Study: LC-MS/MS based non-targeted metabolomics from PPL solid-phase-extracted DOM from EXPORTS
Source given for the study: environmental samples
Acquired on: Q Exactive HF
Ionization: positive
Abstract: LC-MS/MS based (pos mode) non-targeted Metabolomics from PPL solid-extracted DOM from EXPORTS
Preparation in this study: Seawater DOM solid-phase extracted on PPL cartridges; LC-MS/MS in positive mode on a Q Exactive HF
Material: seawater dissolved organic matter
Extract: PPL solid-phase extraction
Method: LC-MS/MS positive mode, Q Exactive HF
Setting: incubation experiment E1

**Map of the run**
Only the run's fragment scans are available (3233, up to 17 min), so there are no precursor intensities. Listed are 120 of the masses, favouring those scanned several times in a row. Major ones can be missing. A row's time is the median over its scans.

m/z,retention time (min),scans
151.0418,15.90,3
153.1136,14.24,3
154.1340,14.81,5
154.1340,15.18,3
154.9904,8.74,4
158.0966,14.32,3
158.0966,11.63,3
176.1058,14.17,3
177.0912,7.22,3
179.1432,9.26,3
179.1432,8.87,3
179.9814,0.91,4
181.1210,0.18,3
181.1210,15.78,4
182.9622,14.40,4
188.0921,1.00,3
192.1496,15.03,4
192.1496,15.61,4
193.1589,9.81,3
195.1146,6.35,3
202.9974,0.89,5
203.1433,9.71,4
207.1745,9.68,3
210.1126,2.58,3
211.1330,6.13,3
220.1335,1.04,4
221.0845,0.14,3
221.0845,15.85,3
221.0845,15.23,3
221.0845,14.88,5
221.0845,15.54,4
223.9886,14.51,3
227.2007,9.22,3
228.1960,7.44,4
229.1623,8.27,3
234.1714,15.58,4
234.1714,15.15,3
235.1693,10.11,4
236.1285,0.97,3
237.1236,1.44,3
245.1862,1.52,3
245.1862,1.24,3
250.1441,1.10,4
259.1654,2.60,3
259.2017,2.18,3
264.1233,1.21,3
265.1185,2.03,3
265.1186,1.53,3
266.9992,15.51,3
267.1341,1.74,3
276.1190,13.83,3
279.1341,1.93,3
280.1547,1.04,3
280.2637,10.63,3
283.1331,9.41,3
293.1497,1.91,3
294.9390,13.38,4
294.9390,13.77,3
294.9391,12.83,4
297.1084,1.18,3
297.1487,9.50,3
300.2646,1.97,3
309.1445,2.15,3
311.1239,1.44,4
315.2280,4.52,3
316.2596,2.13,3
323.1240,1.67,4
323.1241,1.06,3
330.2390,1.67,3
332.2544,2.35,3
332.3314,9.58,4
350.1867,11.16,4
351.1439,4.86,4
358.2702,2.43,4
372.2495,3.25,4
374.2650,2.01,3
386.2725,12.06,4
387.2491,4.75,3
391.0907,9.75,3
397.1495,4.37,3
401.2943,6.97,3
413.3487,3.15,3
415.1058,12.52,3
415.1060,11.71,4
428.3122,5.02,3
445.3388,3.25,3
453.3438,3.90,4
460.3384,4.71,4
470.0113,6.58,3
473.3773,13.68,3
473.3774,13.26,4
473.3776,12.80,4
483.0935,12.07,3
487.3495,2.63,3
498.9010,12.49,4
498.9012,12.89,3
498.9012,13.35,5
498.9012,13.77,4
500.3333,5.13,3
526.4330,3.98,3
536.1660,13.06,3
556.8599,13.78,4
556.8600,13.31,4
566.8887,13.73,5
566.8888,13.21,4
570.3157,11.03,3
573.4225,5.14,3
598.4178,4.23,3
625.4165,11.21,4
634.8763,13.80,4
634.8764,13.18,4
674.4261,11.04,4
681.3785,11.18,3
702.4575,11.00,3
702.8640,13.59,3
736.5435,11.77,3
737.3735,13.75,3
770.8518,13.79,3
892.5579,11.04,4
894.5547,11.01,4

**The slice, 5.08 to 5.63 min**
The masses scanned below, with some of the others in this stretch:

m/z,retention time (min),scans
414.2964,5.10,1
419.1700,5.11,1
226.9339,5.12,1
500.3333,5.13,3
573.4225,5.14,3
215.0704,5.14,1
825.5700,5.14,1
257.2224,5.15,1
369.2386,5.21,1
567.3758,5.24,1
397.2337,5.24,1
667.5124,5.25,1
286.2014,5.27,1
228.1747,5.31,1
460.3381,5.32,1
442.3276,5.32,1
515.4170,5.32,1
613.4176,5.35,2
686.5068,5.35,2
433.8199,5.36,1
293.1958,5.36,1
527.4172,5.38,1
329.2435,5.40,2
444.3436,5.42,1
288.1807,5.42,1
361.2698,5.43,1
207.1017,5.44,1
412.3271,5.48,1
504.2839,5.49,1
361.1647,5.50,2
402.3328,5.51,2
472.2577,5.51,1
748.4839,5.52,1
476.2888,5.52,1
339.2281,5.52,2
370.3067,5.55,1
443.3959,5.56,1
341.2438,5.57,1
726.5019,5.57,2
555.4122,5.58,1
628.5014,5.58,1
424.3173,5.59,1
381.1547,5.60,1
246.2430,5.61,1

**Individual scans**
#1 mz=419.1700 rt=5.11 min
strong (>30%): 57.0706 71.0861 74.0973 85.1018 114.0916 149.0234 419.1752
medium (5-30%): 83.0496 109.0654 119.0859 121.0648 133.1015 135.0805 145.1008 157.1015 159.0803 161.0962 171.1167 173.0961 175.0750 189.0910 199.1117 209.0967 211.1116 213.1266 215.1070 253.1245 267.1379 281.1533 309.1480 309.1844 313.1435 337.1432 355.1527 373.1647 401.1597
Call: Ion formula probably C22H27O8+. Confidence 0.79.
Peak formulas, by exact mass:
  419.1752: C22H27O8+ (precursor)
  401.1597: C22H25O7+ loss of H2O
  215.1070: C14H15O2+
  211.1116: C15H15O+
  209.0967: C15H13O+
  199.1117: C14H15O+
  189.0910: C12H13O2+
  175.0750: C11H11O2+
  173.0961: C12H13O+
  171.1167: C13H15+
  161.0962: C11H13O+
  159.0803: C11H11O+
  157.1015: C12H13+
  149.0234: C8H5O3+
  145.1008: C11H13+
  135.0805: C9H11O+
  133.1015: C10H13+
  121.0648: C8H9O+
  119.0859: C9H11+
  109.0654: C7H9O+
  85.1018: C6H13+
  83.0496: C5H7O+
  71.0861: C5H11+
  57.0706: C4H9+

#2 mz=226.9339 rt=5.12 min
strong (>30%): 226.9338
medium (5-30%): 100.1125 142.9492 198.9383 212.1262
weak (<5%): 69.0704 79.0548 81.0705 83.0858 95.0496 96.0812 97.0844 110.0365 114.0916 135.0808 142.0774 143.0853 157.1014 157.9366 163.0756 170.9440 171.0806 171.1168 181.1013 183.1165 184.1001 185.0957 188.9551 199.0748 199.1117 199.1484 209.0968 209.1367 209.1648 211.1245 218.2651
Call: No confident formula. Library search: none.

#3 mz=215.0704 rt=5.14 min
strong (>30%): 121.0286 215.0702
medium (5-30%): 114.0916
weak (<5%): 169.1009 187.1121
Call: [M+H]+ of C13H10O3; best candidate, uncertain: Phenyl salicylate, O=C(Oc1ccccc1)c1ccccc1O. A better scan would help confirm this. Confidence 0.57.
Ranked candidates for C13H10O3 [M+H]+:
  0.57 Phenyl salicylate, O=C(Oc1ccccc1)c1ccccc1O
  0.09 4,4'-Dihydroxybenzophenone, O=C(c1ccc(O)cc1)c1ccc(O)cc1
  0.03 2,2'-Dihydroxybenzophenone, O=C(c1ccccc1O)c1ccccc1O
  0.31 none of these
Peak formulas, by exact mass:
  215.0702: C13H11O3+ (precursor)
  121.0286: C7H5O2+ loss of C6H6O

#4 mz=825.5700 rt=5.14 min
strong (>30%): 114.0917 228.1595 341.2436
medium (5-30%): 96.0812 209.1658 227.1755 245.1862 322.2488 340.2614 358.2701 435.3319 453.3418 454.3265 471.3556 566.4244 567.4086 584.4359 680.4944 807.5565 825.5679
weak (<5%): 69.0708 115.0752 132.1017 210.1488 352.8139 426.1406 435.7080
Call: By mass alone: 114.0917 C6H12NO+, 96.0812 C6H10N+. No confident formula. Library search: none.

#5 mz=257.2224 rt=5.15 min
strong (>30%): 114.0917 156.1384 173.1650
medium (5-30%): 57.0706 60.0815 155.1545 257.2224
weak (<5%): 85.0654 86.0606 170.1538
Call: The ion is C14H29N2O2+. Confidence 0.99.
Peak formulas, by exact mass:
  257.2224: C14H29N2O2+ (precursor)
  173.1650: C9H21N2O+ loss of C5H8O
  170.1538: C10H20NO+ loss of C4H9NO
  156.1384: C9H18NO+
  155.1545: C9H19N2+
  114.0917: C6H12NO+
  85.0654: C5H9O+
  60.0815: C3H10N+
  57.0706: C4H9+

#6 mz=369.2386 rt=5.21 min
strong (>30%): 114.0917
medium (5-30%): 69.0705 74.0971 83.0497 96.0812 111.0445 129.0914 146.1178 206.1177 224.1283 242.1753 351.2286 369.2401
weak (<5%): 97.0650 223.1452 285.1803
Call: Likely formula C19H32N2O5 ([M+H]+, ion C19H33N2O5+). Confidence 0.86. Likely class: Fatty Acyls.
Peak formulas, by exact mass:
  369.2401: C19H33N2O5+ (precursor)
  351.2286: C19H31N2O4+ loss of H2O
  242.1753: C13H24NO3+
  224.1283: C12H18NO3+
  206.1177: C12H16NO2+
  146.1178: C7H16NO2+
  129.0914: C7H13O2+
  114.0917: C6H12NO+
  111.0445: C6H7O2+
  96.0812: C6H10N+
  83.0497: C5H7O+
  74.0971: C4H12N+
  69.0705: C5H9+

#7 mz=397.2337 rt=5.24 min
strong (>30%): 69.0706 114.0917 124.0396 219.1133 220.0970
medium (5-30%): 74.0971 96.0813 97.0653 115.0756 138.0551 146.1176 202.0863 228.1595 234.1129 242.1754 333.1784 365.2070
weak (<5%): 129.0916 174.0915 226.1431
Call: Likely formula C20H32N2O6 ([M+H]+, ion C20H33N2O6+). Confidence 0.79.
Peak formulas, by exact mass:
  242.1754: C13H24NO3+
  234.1129: C13H16NO3+
  228.1595: C12H22NO3+
  220.0970: C12H14NO3+
  219.1133: C12H15N2O2+
  202.0863: C12H12NO2+
  174.0915: C11H12NO+
  146.1176: C7H16NO2+
  138.0551: C7H8NO2+
  129.0916: C7H13O2+
  124.0396: C6H6NO2+
  115.0756: C6H11O2+
  114.0917: C6H12NO+
  97.0653: C6H9O+
  96.0813: C6H10N+
  74.0971: C4H12N+
  69.0706: C5H9+

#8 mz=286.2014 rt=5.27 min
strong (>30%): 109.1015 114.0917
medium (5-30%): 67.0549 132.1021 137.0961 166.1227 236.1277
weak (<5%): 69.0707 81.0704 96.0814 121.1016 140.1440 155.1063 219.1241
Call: The ion is C15H28NO4+. Confidence 1.00.
Peak formulas, by exact mass:
  166.1227: C10H16NO+
  155.1063: C9H15O2+
  140.1440: C9H18N+
  137.0961: C9H13O+
  132.1021: C6H14NO2+
  121.1016: C9H13+
  114.0917: C6H12NO+
  109.1015: C8H13+
  69.0707: C5H9+
  67.0549: C5H7+

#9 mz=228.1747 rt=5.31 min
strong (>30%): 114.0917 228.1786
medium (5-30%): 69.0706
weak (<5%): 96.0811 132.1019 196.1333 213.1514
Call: By mass alone: 96.0811 C6H10N+, 69.0706 C5H9+. No confident formula. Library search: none.

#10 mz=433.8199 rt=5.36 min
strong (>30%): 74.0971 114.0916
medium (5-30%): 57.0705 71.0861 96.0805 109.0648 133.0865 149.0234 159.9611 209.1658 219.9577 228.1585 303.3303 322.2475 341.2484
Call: By mass alone: 149.0234 C8H5O3+, 133.0865 C6H13O3+, 114.0916 C6H12NO+, 109.0648 C7H9O+, 74.0971 C4H12N+, 71.0861 C5H11+, 57.0705 C4H9+. No confident formula. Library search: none.

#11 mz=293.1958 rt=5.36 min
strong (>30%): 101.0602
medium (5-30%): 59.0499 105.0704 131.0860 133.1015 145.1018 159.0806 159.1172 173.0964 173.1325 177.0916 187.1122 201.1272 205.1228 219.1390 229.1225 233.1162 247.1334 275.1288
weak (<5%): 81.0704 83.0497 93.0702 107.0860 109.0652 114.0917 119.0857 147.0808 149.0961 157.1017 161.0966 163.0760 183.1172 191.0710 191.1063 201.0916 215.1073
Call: Ion formula probably C14H29O6+. Confidence 0.60.
Peak formulas, by exact mass:
  205.1228: C13H17O2+
  177.0916: C11H13O2+
  173.1325: C13H17+
  161.0966: C11H13O+
  159.1172: C12H15+
  159.0806: C11H11O+
  157.1017: C12H13+
  149.0961: C10H13O+
  145.1018: C11H13+
  133.1015: C10H13+
  131.0860: C10H11+
  119.0857: C9H11+
  107.0860: C8H11+
  105.0704: C8H9+
  101.0602: C5H9O2+
  83.0497: C5H7O+
  81.0704: C6H9+
  59.0499: C3H7O+

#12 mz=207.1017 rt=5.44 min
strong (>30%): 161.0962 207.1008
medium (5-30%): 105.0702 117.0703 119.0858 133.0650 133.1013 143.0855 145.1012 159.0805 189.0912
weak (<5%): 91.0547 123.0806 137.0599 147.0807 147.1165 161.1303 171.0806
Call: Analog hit: Terrecyclic Acid | C=C1C(=O)CC2C3CCC(C(=O)O)C12CC3(C)C | [M+H]+ | delta -42.0470 | -C3H6. 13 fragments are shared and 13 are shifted. That gives C12H14O3 ([M+H]+). The link is tentative.
Peak formulas, by exact mass:
  207.1008: C12H15O3+ (precursor)
  189.0912: C12H13O2+ loss of H2O
  171.0806: C12H11O+ loss of 2 H2O
  161.0962: C11H13O+ loss of CH2O2
  147.0807: C10H11O+ loss of C2H4O2
  145.1012: C11H13+ loss of CH2O3
  143.0855: C11H11+ loss of CH2O2 + H2O
  133.1013: C10H13+ loss of C2H2O3
  133.0650: C9H9O+ loss of C3H6O2
  123.0806: C8H11O+ loss of C4H4O2
  119.0858: C9H11+ loss of C3H4O3
  117.0703: C9H9+ loss of C3H6O3
  105.0702: C8H9+
  91.0547: C7H7+

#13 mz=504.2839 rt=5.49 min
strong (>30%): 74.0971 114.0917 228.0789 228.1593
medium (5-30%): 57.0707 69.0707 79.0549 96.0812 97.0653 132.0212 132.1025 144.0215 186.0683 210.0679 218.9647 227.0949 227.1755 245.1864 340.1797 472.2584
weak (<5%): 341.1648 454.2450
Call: Precursor loses CH4O to 472.2584. By mass alone: 132.1025 C6H14NO2+, 114.0917 C6H12NO+, 97.0653 C6H9O+, 96.0812 C6H10N+, 79.0549 C6H7+, 74.0971 C4H12N+. No confident formula. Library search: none.

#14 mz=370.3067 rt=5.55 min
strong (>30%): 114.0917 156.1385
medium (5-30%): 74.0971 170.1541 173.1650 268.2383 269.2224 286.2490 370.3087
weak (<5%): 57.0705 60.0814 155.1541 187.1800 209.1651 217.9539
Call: Likely formula C20H39N3O3 ([M+H]+, ion C20H40N3O3+). Confidence 0.97. Likely class: Fatty Acyls.
Peak formulas, by exact mass:
  370.3087: C20H40N3O3+ (precursor)
  286.2490: C15H32N3O2+ loss of C5H8O
  269.2224: C15H29N2O2+
  209.1651: C12H21N2O+
  173.1650: C9H21N2O+
  170.1541: C10H20NO+
  156.1385: C9H18NO+
  155.1541: C9H19N2+
  114.0917: C6H12NO+
  74.0971: C4H12N+

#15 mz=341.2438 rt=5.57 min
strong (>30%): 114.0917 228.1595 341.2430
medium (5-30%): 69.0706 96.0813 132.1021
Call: The ion is C18H33N2O4+. Confidence 0.93.
Peak formulas, by exact mass:
  341.2430: C18H33N2O4+ (precursor)
  228.1595: C12H22NO3+
  132.1021: C6H14NO2+
  114.0917: C6H12NO+
  96.0813: C6H10N+
  69.0706: C5H9+

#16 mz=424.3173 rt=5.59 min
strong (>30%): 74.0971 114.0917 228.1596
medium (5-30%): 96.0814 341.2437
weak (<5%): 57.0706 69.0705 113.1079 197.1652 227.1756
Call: Ion formula probably C23H42N3O4+. Another ion of the same compound would help confirm this. Confidence 0.73.
Peak formulas, by exact mass:
  341.2437: C18H33N2O4+ loss of C5H9N
  228.1596: C12H22NO3+
  227.1756: C12H23N2O2+
  114.0917: C6H12NO+
  96.0814: C6H10N+
  74.0971: C4H12N+

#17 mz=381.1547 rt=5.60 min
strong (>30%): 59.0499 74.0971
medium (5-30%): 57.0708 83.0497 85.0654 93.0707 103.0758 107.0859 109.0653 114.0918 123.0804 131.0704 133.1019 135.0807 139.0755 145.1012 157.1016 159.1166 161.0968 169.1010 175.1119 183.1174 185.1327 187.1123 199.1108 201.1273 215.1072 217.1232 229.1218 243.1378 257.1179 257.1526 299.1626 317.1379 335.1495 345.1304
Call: Likely formula C19H24O8 ([M+H]+, ion C19H25O8+). Confidence 0.96.
Peak formulas, by exact mass:
  335.1495: C18H23O6+ loss of CH2O2
  257.1179: C16H17O3+
  217.1232: C14H17O2+
  215.1072: C14H15O2+
  201.1273: C14H17O+
  187.1123: C13H15O+
  185.1327: C14H17+
  183.1174: C14H15+
  175.1119: C12H15O+
  169.1010: C13H13+
  161.0968: C11H13O+
  159.1166: C12H15+
  157.1016: C12H13+
  145.1012: C11H13+
  139.0755: C8H11O2+
  135.0807: C9H11O+
  133.1019: C10H13+
  131.0704: C6H11O3+
  123.0804: C8H11O+
  109.0653: C7H9O+
  107.0859: C8H11+
  103.0758: C5H11O2+
  93.0707: C7H9+
  85.0654: C5H9O+
  83.0497: C5H7O+
  59.0499: C3H7O+
  57.0708: C4H9+

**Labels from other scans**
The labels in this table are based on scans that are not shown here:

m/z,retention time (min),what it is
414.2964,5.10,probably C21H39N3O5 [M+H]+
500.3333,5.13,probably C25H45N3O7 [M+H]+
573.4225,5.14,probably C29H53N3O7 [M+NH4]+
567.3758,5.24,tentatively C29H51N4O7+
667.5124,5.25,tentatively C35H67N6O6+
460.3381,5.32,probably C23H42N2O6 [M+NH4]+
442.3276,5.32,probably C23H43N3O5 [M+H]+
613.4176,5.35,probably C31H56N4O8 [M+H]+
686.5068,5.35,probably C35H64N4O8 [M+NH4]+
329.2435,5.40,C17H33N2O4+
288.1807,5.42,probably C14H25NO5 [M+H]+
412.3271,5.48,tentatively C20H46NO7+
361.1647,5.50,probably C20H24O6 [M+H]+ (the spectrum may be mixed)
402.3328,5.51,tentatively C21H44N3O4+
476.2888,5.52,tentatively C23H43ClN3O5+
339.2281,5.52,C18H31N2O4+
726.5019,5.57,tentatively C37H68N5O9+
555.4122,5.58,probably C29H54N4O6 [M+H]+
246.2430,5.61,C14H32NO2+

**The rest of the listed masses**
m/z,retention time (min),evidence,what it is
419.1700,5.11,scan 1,tentatively C22H27O8+
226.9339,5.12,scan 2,unassigned
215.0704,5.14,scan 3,"tentatively Phenyl salicylate, C13H10O3 [M+H]+, usually a lab contaminant"
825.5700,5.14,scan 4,unassigned
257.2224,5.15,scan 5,C14H29N2O2+
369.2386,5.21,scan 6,probably C19H32N2O5 [M+H]+
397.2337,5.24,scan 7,probably C20H32N2O6 [M+H]+
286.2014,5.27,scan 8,C15H28NO4+
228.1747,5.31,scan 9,unassigned
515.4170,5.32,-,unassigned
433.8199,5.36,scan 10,unassigned
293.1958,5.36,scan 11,tentatively C14H29O6+
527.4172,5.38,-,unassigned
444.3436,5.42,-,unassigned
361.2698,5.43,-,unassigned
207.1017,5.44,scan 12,probably C12H14O3 [M+H]+
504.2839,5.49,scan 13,unassigned
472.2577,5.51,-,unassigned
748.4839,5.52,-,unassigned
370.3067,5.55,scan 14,probably C20H39N3O3 [M+H]+
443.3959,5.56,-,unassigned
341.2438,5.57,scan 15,C18H33N2O4+
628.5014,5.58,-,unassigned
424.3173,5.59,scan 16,tentatively C23H42N3O4+
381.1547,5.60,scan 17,probably C19H24O8 [M+H]+